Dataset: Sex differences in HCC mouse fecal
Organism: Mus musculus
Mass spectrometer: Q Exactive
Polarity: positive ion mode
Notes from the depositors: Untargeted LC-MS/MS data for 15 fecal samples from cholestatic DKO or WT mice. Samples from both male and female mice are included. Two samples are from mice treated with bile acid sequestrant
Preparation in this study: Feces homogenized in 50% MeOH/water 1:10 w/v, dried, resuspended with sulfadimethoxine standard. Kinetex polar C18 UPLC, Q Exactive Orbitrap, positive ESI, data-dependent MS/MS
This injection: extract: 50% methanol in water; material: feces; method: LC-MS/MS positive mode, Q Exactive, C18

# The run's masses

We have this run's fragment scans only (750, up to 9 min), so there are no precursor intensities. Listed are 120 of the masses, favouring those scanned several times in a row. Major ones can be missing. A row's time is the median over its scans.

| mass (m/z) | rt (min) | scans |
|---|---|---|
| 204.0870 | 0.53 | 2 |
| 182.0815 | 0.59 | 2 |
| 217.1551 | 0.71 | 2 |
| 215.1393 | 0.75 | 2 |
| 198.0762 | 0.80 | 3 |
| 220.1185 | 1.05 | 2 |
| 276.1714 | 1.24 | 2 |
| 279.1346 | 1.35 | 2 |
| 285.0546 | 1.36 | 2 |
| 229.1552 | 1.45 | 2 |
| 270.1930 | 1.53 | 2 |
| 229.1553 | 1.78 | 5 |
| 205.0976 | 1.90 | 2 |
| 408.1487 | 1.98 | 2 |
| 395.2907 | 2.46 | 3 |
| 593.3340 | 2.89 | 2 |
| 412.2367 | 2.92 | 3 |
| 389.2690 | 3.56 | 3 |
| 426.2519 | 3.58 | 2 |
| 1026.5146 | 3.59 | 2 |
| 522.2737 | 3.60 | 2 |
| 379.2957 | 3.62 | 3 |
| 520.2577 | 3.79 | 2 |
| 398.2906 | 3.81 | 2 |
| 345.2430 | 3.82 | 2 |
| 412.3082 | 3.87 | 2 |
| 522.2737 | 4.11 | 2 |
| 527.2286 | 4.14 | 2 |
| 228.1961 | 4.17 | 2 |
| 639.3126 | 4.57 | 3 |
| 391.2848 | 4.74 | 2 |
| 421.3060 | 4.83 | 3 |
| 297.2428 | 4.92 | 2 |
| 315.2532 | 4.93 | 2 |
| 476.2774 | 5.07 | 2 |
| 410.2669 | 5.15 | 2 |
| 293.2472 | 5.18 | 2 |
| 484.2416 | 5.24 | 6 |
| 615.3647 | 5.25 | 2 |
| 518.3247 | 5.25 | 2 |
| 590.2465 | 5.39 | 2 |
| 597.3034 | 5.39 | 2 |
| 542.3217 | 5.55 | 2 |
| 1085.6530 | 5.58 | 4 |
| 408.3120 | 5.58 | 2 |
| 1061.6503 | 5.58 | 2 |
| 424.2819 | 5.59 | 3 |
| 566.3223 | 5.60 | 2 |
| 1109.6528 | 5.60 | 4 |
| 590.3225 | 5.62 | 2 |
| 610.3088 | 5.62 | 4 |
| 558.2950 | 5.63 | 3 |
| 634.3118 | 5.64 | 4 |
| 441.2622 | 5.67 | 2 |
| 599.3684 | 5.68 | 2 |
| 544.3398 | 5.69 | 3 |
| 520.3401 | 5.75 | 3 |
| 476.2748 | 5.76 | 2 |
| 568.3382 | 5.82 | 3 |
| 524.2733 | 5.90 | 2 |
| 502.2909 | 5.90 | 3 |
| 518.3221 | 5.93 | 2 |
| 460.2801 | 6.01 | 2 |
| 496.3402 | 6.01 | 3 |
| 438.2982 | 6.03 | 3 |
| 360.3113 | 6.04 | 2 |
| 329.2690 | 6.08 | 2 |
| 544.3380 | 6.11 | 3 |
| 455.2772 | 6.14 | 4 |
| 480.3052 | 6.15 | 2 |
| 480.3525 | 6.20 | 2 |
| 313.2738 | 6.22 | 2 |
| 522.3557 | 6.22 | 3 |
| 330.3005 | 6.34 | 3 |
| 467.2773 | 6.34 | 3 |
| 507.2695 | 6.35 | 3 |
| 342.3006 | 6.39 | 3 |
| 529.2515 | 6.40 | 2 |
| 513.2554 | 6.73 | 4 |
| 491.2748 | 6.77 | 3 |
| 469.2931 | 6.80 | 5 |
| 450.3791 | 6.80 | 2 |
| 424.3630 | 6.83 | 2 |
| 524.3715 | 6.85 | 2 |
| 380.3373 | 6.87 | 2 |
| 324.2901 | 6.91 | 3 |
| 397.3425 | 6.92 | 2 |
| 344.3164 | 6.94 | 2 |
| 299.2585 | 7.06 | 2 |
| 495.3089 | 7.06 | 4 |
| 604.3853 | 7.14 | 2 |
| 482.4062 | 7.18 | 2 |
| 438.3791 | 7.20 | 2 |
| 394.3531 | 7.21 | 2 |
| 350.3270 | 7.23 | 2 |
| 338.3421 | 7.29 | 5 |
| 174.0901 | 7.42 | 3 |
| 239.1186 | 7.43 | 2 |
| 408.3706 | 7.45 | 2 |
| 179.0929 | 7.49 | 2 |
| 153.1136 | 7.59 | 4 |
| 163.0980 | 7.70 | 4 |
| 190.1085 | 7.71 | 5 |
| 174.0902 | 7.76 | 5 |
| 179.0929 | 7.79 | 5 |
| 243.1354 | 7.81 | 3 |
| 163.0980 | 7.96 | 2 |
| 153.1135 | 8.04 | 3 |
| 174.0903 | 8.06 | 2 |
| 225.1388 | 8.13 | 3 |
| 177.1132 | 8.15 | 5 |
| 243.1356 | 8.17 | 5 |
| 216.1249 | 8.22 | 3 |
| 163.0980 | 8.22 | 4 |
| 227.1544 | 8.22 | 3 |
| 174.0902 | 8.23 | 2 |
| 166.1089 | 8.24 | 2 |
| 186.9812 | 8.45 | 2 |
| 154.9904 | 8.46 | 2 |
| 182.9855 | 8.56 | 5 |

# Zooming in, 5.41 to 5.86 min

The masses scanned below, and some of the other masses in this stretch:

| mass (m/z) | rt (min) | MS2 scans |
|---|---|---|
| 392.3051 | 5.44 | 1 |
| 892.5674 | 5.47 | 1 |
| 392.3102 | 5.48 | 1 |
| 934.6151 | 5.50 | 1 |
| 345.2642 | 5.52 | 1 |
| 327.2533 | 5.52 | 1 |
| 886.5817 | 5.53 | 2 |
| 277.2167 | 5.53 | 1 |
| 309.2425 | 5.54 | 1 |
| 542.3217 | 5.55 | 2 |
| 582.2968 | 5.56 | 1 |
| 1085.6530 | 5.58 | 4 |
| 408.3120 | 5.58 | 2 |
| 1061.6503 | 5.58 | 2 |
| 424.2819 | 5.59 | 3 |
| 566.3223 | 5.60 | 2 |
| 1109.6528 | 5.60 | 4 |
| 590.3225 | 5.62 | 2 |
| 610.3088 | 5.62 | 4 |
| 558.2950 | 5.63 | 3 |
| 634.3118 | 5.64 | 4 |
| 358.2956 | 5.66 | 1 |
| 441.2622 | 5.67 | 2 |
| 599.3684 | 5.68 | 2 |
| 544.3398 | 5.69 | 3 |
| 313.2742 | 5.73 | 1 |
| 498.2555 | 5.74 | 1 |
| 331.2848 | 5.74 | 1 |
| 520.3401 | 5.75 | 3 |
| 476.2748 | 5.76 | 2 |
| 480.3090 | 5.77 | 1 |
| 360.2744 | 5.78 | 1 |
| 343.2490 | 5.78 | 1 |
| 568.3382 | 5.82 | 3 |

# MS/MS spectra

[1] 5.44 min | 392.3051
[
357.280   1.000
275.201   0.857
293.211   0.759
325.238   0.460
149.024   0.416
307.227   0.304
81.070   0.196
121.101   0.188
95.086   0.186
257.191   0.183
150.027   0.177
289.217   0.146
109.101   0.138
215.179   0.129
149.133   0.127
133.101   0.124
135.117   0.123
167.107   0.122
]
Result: By mass alone: 149.133 C11H17+, 135.117 C10H15+, 133.101 C10H13+, 121.101 C9H13+, 109.101 C8H13+, 95.086 C7H11+, 81.070 C6H9+.

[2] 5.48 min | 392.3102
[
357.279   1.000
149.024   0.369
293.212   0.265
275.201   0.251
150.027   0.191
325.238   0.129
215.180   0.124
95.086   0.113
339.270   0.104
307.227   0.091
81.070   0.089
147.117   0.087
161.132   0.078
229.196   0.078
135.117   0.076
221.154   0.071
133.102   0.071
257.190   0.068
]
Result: By mass alone: 161.132 C12H17+, 147.117 C11H15+, 135.117 C10H15+, 133.102 C10H13+, 95.086 C7H11+, 81.070 C6H9+.

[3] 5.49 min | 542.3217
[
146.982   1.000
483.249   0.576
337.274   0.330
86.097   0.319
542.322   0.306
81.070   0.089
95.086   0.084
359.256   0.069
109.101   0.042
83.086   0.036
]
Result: Ion C26H50NNaO7P+, likely [M+Na]+ of C26H50NO7P; structure open. Confidence 0.98. Likely class: Glycerophospholipids.
Fragment ions: 81.070 C6H9+; 86.097 C5H12N+; 95.086 C7H11+; 109.101 C8H13+; 146.982 C2H5NaO4P+; 337.274 C21H37O3+; 359.256 C21H36NaO3+; 483.249 C23H41NaO7P+ (loss of C3H9N); 542.322 C26H50NNaO7P+ precursor

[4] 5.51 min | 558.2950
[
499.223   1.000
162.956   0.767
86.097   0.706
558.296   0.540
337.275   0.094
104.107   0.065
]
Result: Ion C26H50KNO7P+, likely [M+K]+ of C26H50NO7P; structure open. Confidence 0.75.
Fragment ions: 86.097 C5H12N+; 104.107 C5H14NO+; 162.956 C2H5KO4P+; 337.275 C21H37O3+; 499.223 C23H41KO7P+ (loss of C3H9N); 558.296 C26H50KNO7P+ precursor

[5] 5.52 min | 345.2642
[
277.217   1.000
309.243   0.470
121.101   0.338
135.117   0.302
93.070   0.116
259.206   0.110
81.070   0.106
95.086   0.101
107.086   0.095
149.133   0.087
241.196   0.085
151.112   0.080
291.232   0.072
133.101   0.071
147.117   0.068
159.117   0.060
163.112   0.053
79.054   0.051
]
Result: Ion C19H37O5+, likely [M+H]+ of C19H36O5; structure open. Confidence 0.99.
Fragment ions: 79.054 C6H7+; 81.070 C6H9+; 93.070 C7H9+; 95.086 C7H11+; 107.086 C8H11+; 121.101 C9H13+; 133.101 C10H13+; 135.117 C10H15+; 147.117 C11H15+; 149.133 C11H17+; 151.112 C10H15O+; 159.117 C12H15+; 163.112 C11H15O+; 241.196 C18H25+; 259.206 C18H27O+; 277.217 C18H29O2+; 291.232 C19H31O2+ (loss of 3 H2O); 309.243 C19H33O3+ (loss of 2 H2O)

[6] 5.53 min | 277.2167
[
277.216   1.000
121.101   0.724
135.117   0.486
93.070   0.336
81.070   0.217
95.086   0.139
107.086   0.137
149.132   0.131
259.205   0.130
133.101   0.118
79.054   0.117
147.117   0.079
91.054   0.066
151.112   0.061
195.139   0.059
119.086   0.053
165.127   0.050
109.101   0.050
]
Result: Ion formula C18H29O2+; adduct and structure open. Confidence 1.00.
Fragment ions: 79.054 C6H7+; 81.070 C6H9+; 91.054 C7H7+; 93.070 C7H9+; 95.086 C7H11+; 107.086 C8H11+; 109.101 C8H13+; 119.086 C9H11+; 121.101 C9H13+; 133.101 C10H13+; 135.117 C10H15+; 147.117 C11H15+; 149.132 C11H17+; 151.112 C10H15O+; 165.127 C11H17O+; 195.139 C12H19O2+ (loss of C6H10); 259.205 C18H27O+ (loss of H2O); 277.216 C18H29O2+ precursor

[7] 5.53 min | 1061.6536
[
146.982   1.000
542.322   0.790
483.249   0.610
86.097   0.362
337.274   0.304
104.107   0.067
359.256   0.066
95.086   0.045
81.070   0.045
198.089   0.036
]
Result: Comes out with scan 3, and the two masses fit one molecule, C26H50NO7P, as [M+Na]+ there and [2M+Na]+ here. The ion is then C52H100N2NaO14P2+.
Fragment ions: 81.070 C6H9+; 86.097 C5H12N+; 95.086 C7H11+; 104.107 C5H14NO+; 146.982 C2H5NaO4P+

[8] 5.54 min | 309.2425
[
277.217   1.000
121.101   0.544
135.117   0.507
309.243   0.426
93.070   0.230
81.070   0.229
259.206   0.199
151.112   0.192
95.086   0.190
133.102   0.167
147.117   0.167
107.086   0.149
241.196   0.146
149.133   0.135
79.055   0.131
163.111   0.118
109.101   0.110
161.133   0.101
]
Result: Comes out with scan 5, and together they fit one molecule, C19H36O5, as [M+H]+ there and [M+H-2H2O]+ here. So this ion is probably C19H33O3+.
Fragment ions: 79.055 C6H7+; 81.070 C6H9+; 93.070 C7H9+; 95.086 C7H11+; 107.086 C8H11+; 109.101 C8H13+; 121.101 C9H13+; 133.102 C10H13+; 135.117 C10H15+; 147.117 C11H15+; 149.133 C11H17+; 151.112 C10H15O+; 161.133 C12H17+; 163.111 C11H15O+; 241.196 C18H25+; 259.206 C18H27O+; 277.217 C18H29O2+ (loss of CH4O); 309.243 C19H33O3+ precursor

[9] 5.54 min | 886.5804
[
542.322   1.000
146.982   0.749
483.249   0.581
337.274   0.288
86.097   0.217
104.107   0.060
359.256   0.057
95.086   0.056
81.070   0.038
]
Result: By mass alone: 104.107 C5H14NO+, 95.086 C7H11+, 86.097 C5H12N+. Often a marker: 86.097 (leucine or isoleucine immonium); isomers are possible.

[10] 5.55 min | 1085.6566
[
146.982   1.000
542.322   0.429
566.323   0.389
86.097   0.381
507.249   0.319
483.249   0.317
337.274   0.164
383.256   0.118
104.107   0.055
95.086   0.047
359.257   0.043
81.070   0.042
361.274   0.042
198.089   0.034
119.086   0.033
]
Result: By mass alone: 104.107 C5H14NO+, 86.097 C5H12N+.

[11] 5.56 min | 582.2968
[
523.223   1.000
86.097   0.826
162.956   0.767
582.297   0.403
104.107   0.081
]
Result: Ion C28H50KNO7P+, likely [M+K]+ of C28H50NO7P; structure open. Confidence 0.74.
Fragment ions: 86.097 C5H12N+; 104.107 C5H14NO+; 162.956 C2H5KO4P+; 523.223 C25H41KO7P+ (loss of C3H9N); 582.297 C28H50KNO7P+ precursor

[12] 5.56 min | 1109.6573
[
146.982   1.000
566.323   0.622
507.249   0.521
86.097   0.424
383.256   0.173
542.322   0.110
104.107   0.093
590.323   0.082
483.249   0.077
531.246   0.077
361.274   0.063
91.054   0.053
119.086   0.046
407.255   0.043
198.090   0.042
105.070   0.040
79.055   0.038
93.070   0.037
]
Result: Comes out with scan 11, and the two masses fit one molecule, C28H50NO7P, as [M+K]+ there and [2M+Na]+ here. That would make the ion C56H100N2NaO14P2+.
Fragment ions: 86.097 C5H12N+; 91.054 C7H7+; 104.107 C5H14NO+; 119.086 C9H11+; 146.982 C2H5NaO4P+

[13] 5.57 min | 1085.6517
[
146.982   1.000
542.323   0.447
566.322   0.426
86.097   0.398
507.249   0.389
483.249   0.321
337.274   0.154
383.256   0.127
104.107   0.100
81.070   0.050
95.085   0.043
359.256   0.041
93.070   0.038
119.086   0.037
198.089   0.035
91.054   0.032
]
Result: By mass alone: 104.107 C5H14NO+, 86.097 C5H12N+. Often a marker: 86.097 (leucine or isoleucine immonium); isomers are possible.

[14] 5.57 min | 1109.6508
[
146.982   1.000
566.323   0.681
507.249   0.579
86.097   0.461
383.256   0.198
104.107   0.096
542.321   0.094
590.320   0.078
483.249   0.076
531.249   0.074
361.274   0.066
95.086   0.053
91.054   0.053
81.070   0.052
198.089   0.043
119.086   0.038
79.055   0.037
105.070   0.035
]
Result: Comes out with scan 11, and the two masses fit one molecule, C28H50NO7P, as [M+K]+ there and [2M+Na]+ here. The ion is then C56H100N2NaO14P2+.
Fragment ions: 81.070 C6H9+; 86.097 C5H12N+; 91.054 C7H7+; 95.086 C7H11+; 104.107 C5H14NO+; 146.982 C2H5NaO4P+

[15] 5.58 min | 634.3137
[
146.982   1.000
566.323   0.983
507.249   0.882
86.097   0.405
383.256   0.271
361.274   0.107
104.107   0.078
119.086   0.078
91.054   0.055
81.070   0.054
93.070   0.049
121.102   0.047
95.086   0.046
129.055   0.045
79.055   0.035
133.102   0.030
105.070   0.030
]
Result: By mass alone: 119.086 C9H11+, 104.107 C5H14NO+, 91.054 C7H7+, 86.097 C5H12N+, 81.070 C6H9+. Often a marker: 86.097 (leucine or isoleucine immonium); isomers are possible.

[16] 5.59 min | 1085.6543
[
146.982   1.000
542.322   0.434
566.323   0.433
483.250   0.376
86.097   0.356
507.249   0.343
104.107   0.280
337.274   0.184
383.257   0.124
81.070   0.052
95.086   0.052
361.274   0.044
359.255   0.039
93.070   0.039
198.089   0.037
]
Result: By mass alone: 104.107 C5H14NO+, 95.086 C7H11+, 86.097 C5H12N+, 81.070 C6H9+. Often a marker: 104.107 (choline), 86.097 (leucine or isoleucine immonium); isomers are possible.

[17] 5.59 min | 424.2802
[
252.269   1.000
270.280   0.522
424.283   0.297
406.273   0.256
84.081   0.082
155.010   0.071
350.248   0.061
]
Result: Ion C20H43NO6P+, likely [M+H]+ of C20H42NO6P; structure open. Confidence 0.90. Likely class: Glycerophospholipids.
Fragment ions: 84.081 C5H10N+; 155.010 C3H8O5P+; 252.269 C17H34N+; 270.280 C17H36NO+; 406.273 C20H41NO5P+ (loss of H2O); 424.283 C20H43NO6P+ precursor

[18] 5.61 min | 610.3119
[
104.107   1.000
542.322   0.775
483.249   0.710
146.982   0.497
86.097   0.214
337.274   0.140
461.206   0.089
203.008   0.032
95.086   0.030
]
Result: By mass alone: 104.107 C5H14NO+, 86.097 C5H12N+. Often a marker: 104.107 (choline), 86.097 (leucine or isoleucine immonium); isomers are possible. Tentative formulas, best first: C29H50NNaO9P+ 0.22.

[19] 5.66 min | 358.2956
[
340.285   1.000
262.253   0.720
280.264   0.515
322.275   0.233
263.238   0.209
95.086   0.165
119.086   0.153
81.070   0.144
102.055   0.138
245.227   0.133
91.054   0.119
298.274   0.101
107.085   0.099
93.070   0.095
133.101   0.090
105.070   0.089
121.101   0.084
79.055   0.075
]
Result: Ion formula C20H40NO4+; adduct and structure open. Confidence 1.00.
Fragment ions: 79.055 C6H7+; 81.070 C6H9+; 91.054 C7H7+; 93.070 C7H9+; 95.086 C7H11+; 102.055 C4H8NO2+; 105.070 C8H9+; 107.085 C8H11+; 119.086 C9H11+; 121.101 C9H13+; 133.101 C10H13+; 245.227 C18H29+; 262.253 C18H32N+; 263.238 C18H31O+; 280.264 C18H34NO+ (loss of C2H6O3); 298.274 C18H36NO2+ (loss of C2H4O2); 322.275 C20H36NO2+ (loss of 2 H2O); 340.285 C20H38NO3+ (loss of H2O)

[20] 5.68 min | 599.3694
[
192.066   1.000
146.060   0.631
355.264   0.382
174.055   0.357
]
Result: Ion C34H51N2O7+, likely [M+NH4]+ of C34H47NO7; structure open. Confidence 0.98.
Possible structures for C34H47NO7 [M+NH4]+ (probability): CC(CCC(=O)O)C1CCC2C3C(O)CC4CC(OC(=O)CC5C(=O)Nc6ccccc65)CCC4(C)C3CC(O)C12C (in silico) (15%); something else (85%)
Fragment ions: 146.060 C9H8NO+; 174.055 C10H8NO2+; 192.066 C10H10NO3+; 355.264 C24H35O2+

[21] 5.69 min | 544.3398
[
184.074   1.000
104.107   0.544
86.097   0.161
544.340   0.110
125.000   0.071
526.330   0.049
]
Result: Fragments are those of a lysophosphatidylcholine. Mass fits LPC 20:4, C28H50NO7P, as [M+H]+.
Fragment ions: 86.097 C5H12N+; 104.107 C5H14NO+; 125.000 C2H6O4P+; 184.074 C5H15NO4P+; 526.330 C28H49NO6P+ (loss of H2O); 544.340 C28H51NO7P+ precursor

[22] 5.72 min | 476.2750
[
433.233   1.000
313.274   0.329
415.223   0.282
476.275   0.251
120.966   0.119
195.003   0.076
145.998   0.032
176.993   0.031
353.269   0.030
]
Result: Lipid LPE 16:0 (C21H44NO7P, [M+Na]+), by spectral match.
Fragment ions: 145.998 C2H6NNaO3P+; 176.993 C3H7NaO5P+; 195.003 C3H9NaO6P+; 313.274 C19H37O3+; 415.223 C19H37NaO6P+ (loss of C2H7NO); 433.233 C19H39NaO7P+ (loss of C2H5N); 476.275 C21H44NNaO7P+ precursor

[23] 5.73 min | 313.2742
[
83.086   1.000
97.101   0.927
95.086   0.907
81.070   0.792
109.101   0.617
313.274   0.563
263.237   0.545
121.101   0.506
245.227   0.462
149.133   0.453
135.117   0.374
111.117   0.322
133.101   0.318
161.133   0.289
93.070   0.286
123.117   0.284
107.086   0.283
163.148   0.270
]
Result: Ion formula C19H37O3+; adduct and structure open. Confidence 1.00.
Fragment ions: 81.070 C6H9+; 83.086 C6H11+; 93.070 C7H9+; 95.086 C7H11+; 97.101 C7H13+; 107.086 C8H11+; 109.101 C8H13+; 111.117 C8H15+; 121.101 C9H13+; 123.117 C9H15+; 133.101 C10H13+; 135.117 C10H15+; 149.133 C11H17+; 161.133 C12H17+; 163.148 C12H19+; 245.227 C18H29+; 263.237 C18H31O+; 313.274 C19H37O3+ precursor

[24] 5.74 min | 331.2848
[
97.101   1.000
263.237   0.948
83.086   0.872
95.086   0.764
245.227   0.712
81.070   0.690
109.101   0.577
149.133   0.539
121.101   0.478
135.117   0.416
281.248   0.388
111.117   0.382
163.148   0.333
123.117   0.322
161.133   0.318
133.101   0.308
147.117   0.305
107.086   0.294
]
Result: Ion C19H39O4+, likely [M+H]+ of C19H38O4; structure open. Confidence 0.99.
Possible structures for C19H38O4 [M+H]+ (probability): methyl 10,18-dihydroxyoctadecanoate, COC(=O)CCCCCCCCC(O)CCCCCCCCO (17%); methyl 9,18-dihydroxyoctadecanoate, COC(=O)CCCCCCCC(O)CCCCCCCCCO (16%); methyl 9,10-dihydroxyoctadecanoate, CCCCCCCCC(O)C(O)CCCCCCCC(=O)OC (6%); something else (61%)
Fragment ions: 81.070 C6H9+; 83.086 C6H11+; 95.086 C7H11+; 97.101 C7H13+; 107.086 C8H11+; 109.101 C8H13+; 111.117 C8H15+; 121.101 C9H13+; 123.117 C9H15+; 133.101 C10H13+; 135.117 C10H15+; 147.117 C11H15+; 149.133 C11H17+; 161.133 C12H17+; 163.148 C12H19+; 245.227 C18H29+; 263.237 C18H31O+; 281.248 C18H33O2+

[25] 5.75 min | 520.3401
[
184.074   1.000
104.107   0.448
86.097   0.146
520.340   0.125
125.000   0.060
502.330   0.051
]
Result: Level 3: LPC 18:2 | C26H50NO7P | [M+H]+.
Fragment ions: 86.097 C5H12N+; 104.107 C5H14NO+; 125.000 C2H6O4P+; 184.074 C5H15NO4P+; 502.330 C26H49NO6P+ (loss of H2O); 520.340 C26H51NO7P+ precursor

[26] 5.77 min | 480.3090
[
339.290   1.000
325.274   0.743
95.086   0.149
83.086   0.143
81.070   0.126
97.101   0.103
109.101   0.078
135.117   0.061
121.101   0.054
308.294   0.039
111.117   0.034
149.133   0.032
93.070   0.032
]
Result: LPE 18:1, C23H46NO7P, [M+H]+; lysophosphatidylethanolamine by its class-specific fragments. The chain is known only by its carbons and double bonds.
Fragment ions: 81.070 C6H9+; 83.086 C6H11+; 95.086 C7H11+; 97.101 C7H13+; 109.101 C8H13+; 121.101 C9H13+; 135.117 C10H15+; 325.274 C20H37O3+; 339.290 C21H39O3+

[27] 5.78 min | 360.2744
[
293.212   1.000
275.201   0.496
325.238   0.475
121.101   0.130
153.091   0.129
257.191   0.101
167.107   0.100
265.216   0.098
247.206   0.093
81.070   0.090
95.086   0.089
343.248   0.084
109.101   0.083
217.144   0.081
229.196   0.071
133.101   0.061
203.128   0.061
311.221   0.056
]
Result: Ion formula C19H38NO5+; adduct and structure open. Confidence 1.00.
Fragment ions: 81.070 C6H9+; 95.086 C7H11+; 109.101 C8H13+; 121.101 C9H13+; 133.101 C10H13+; 153.091 C9H13O2+; 167.107 C10H15O2+; 203.128 C10H19O4+; 217.144 C11H21O4+; 229.196 C17H25+; 247.206 C17H27O+; 257.191 C18H25O+; 265.216 C17H29O2+; 275.201 C18H27O2+; 293.212 C18H29O3+; 311.221 C18H31O4+; 325.238 C19H33O4+ (loss of H2O + NH3); 343.248 C19H35O5+ (loss of NH3)

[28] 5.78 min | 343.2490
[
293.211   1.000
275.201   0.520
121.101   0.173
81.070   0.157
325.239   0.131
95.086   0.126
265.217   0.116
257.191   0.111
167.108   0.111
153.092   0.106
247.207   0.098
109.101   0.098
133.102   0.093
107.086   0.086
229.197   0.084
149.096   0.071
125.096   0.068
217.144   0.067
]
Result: Ion C19H35O5+, likely [M+H]+ of C19H34O5; structure open. Confidence 0.89.
Possible structures for C19H34O5 [M+H]+ (probability): 13-Hydroxy-9-methoxy-10-oxo-11-octadecenoic acid, CCCCCC(O)C=CC(=O)C(CCCCCCCC(=O)O)OC (9%); something else (91%)
Fragment ions: 81.070 C6H9+; 95.086 C7H11+; 107.086 C8H11+; 109.101 C8H13+; 121.101 C9H13+; 125.096 C8H13O+; 133.102 C10H13+; 149.096 C10H13O+; 153.092 C9H13O2+; 167.108 C10H15O2+; 217.144 C11H21O4+; 247.207 C17H27O+; 257.191 C18H25O+; 265.217 C17H29O2+ (loss of C2H6O3); 275.201 C18H27O2+; 293.211 C18H29O3+; 325.239 C19H33O4+ (loss of H2O)

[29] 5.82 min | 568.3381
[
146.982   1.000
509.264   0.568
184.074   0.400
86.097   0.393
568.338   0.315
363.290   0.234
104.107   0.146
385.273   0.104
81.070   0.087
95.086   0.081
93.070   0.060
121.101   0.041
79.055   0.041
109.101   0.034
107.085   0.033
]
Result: Lipid LPC 20:3 (C28H52NO7P, [M+Na]+); chains and positions are not fixed. Confidence 0.92.
Fragment ions: 79.055 C6H7+; 81.070 C6H9+; 86.097 C5H12N+; 93.070 C7H9+; 95.086 C7H11+; 104.107 C5H14NO+; 121.101 C9H13+; 146.982 C2H5NaO4P+; 363.290 C23H39O3+; 509.264 C25H43NaO7P+ (loss of C3H9N); 568.338 C28H52NNaO7P+ precursor

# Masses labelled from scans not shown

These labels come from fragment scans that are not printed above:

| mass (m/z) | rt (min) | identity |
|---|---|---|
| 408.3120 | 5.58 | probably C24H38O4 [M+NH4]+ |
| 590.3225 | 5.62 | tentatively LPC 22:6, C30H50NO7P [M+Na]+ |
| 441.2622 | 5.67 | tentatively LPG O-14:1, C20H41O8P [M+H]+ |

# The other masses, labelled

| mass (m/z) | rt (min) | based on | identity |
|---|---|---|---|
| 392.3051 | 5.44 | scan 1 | unlabelled |
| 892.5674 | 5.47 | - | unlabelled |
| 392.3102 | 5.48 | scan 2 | unlabelled |
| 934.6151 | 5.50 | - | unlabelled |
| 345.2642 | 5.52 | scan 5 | probably C19H36O5 [M+H]+ |
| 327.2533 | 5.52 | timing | probably [M+H-H2O]+ of the molecule that gives 345.2642 (C19H36O5) |
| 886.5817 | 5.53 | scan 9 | unlabelled |
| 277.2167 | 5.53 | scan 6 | C18H29O2+ |
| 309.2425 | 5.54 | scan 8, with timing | probably [M+H-2H2O]+ of the molecule that gives 345.2642 (C19H36O5) |
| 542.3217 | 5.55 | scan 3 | probably C26H50NO7P [M+Na]+ |
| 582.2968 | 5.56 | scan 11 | probably C28H50NO7P [M+K]+ |
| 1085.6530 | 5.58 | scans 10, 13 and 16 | unlabelled |
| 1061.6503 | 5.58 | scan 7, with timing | probably [2M+Na]+ of the molecule that gives 542.3217 (C26H50NO7P) |
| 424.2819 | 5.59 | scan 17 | probably C20H42NO6P [M+H]+ |
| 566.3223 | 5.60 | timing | probably [M+Na]+ of the molecule that gives 582.2968 (C28H50NO7P) |
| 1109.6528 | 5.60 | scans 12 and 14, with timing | probably [2M+Na]+ of the molecule that gives 582.2968 (C28H50NO7P) |
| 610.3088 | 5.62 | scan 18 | unlabelled |
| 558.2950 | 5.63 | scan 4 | probably C26H50NO7P [M+K]+ |
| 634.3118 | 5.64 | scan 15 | unlabelled |
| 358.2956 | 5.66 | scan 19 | C20H40NO4+ |
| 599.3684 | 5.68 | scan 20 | probably C34H47NO7 [M+NH4]+ |
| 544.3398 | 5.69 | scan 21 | LPC 20:4, C28H50NO7P [M+H]+ |
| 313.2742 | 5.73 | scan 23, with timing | probably [M+H-H2O]+ of the molecule that gives 331.2848 (C19H38O4) |
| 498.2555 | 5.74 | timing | probably [M+2Na-H]+ of the molecule that gives 476.2748 (putatively LPE 16:0) |
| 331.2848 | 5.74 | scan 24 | probably C19H38O4 [M+H]+ |
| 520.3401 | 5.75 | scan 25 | LPC 18:2, C26H50NO7P [M+H]+ |
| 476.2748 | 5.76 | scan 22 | putatively LPE 16:0, C21H44NO7P [M+Na]+ |
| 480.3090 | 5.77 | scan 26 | LPE 18:1, C23H46NO7P [M+H]+ |
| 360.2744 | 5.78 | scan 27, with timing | probably [M+NH4]+ of the molecule that gives 343.2490 (C19H34O5) |
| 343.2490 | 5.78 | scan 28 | probably C19H34O5 [M+H]+ |
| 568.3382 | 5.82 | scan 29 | LPC 20:3, C28H52NO7P [M+Na]+ |

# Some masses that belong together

- At 5.52 min, 3 masses probably come from one molecule, C19H36O5: 345.2642 [M+H]+, 327.2533 [M+H-H2O]+ and 309.2425 [M+H-2H2O]+.
- At 5.55 min, 2 masses probably come from one molecule, C26H50NO7P: 542.3217 [M+Na]+ and 1061.6503 [2M+Na]+.
- At 5.56 min, 3 masses probably come from one molecule, C28H50NO7P: 582.2968 [M+K]+, 566.3223 [M+Na]+ and 1109.6528 [2M+Na]+.
- At 5.74 min, 2 masses probably come from one molecule, C19H38O4: 331.2848 [M+H]+ and 313.2742 [M+H-H2O]+.
- At 5.76 min, 2 masses probably come from one molecule, putatively LPE 16:0 (C21H44NO7P): 476.2748 [M+Na]+ and 498.2555 [M+2Na-H]+.
- At 5.78 min, 2 masses probably come from one molecule, C19H34O5: 343.2490 [M+H]+ and 360.2744 [M+NH4]+.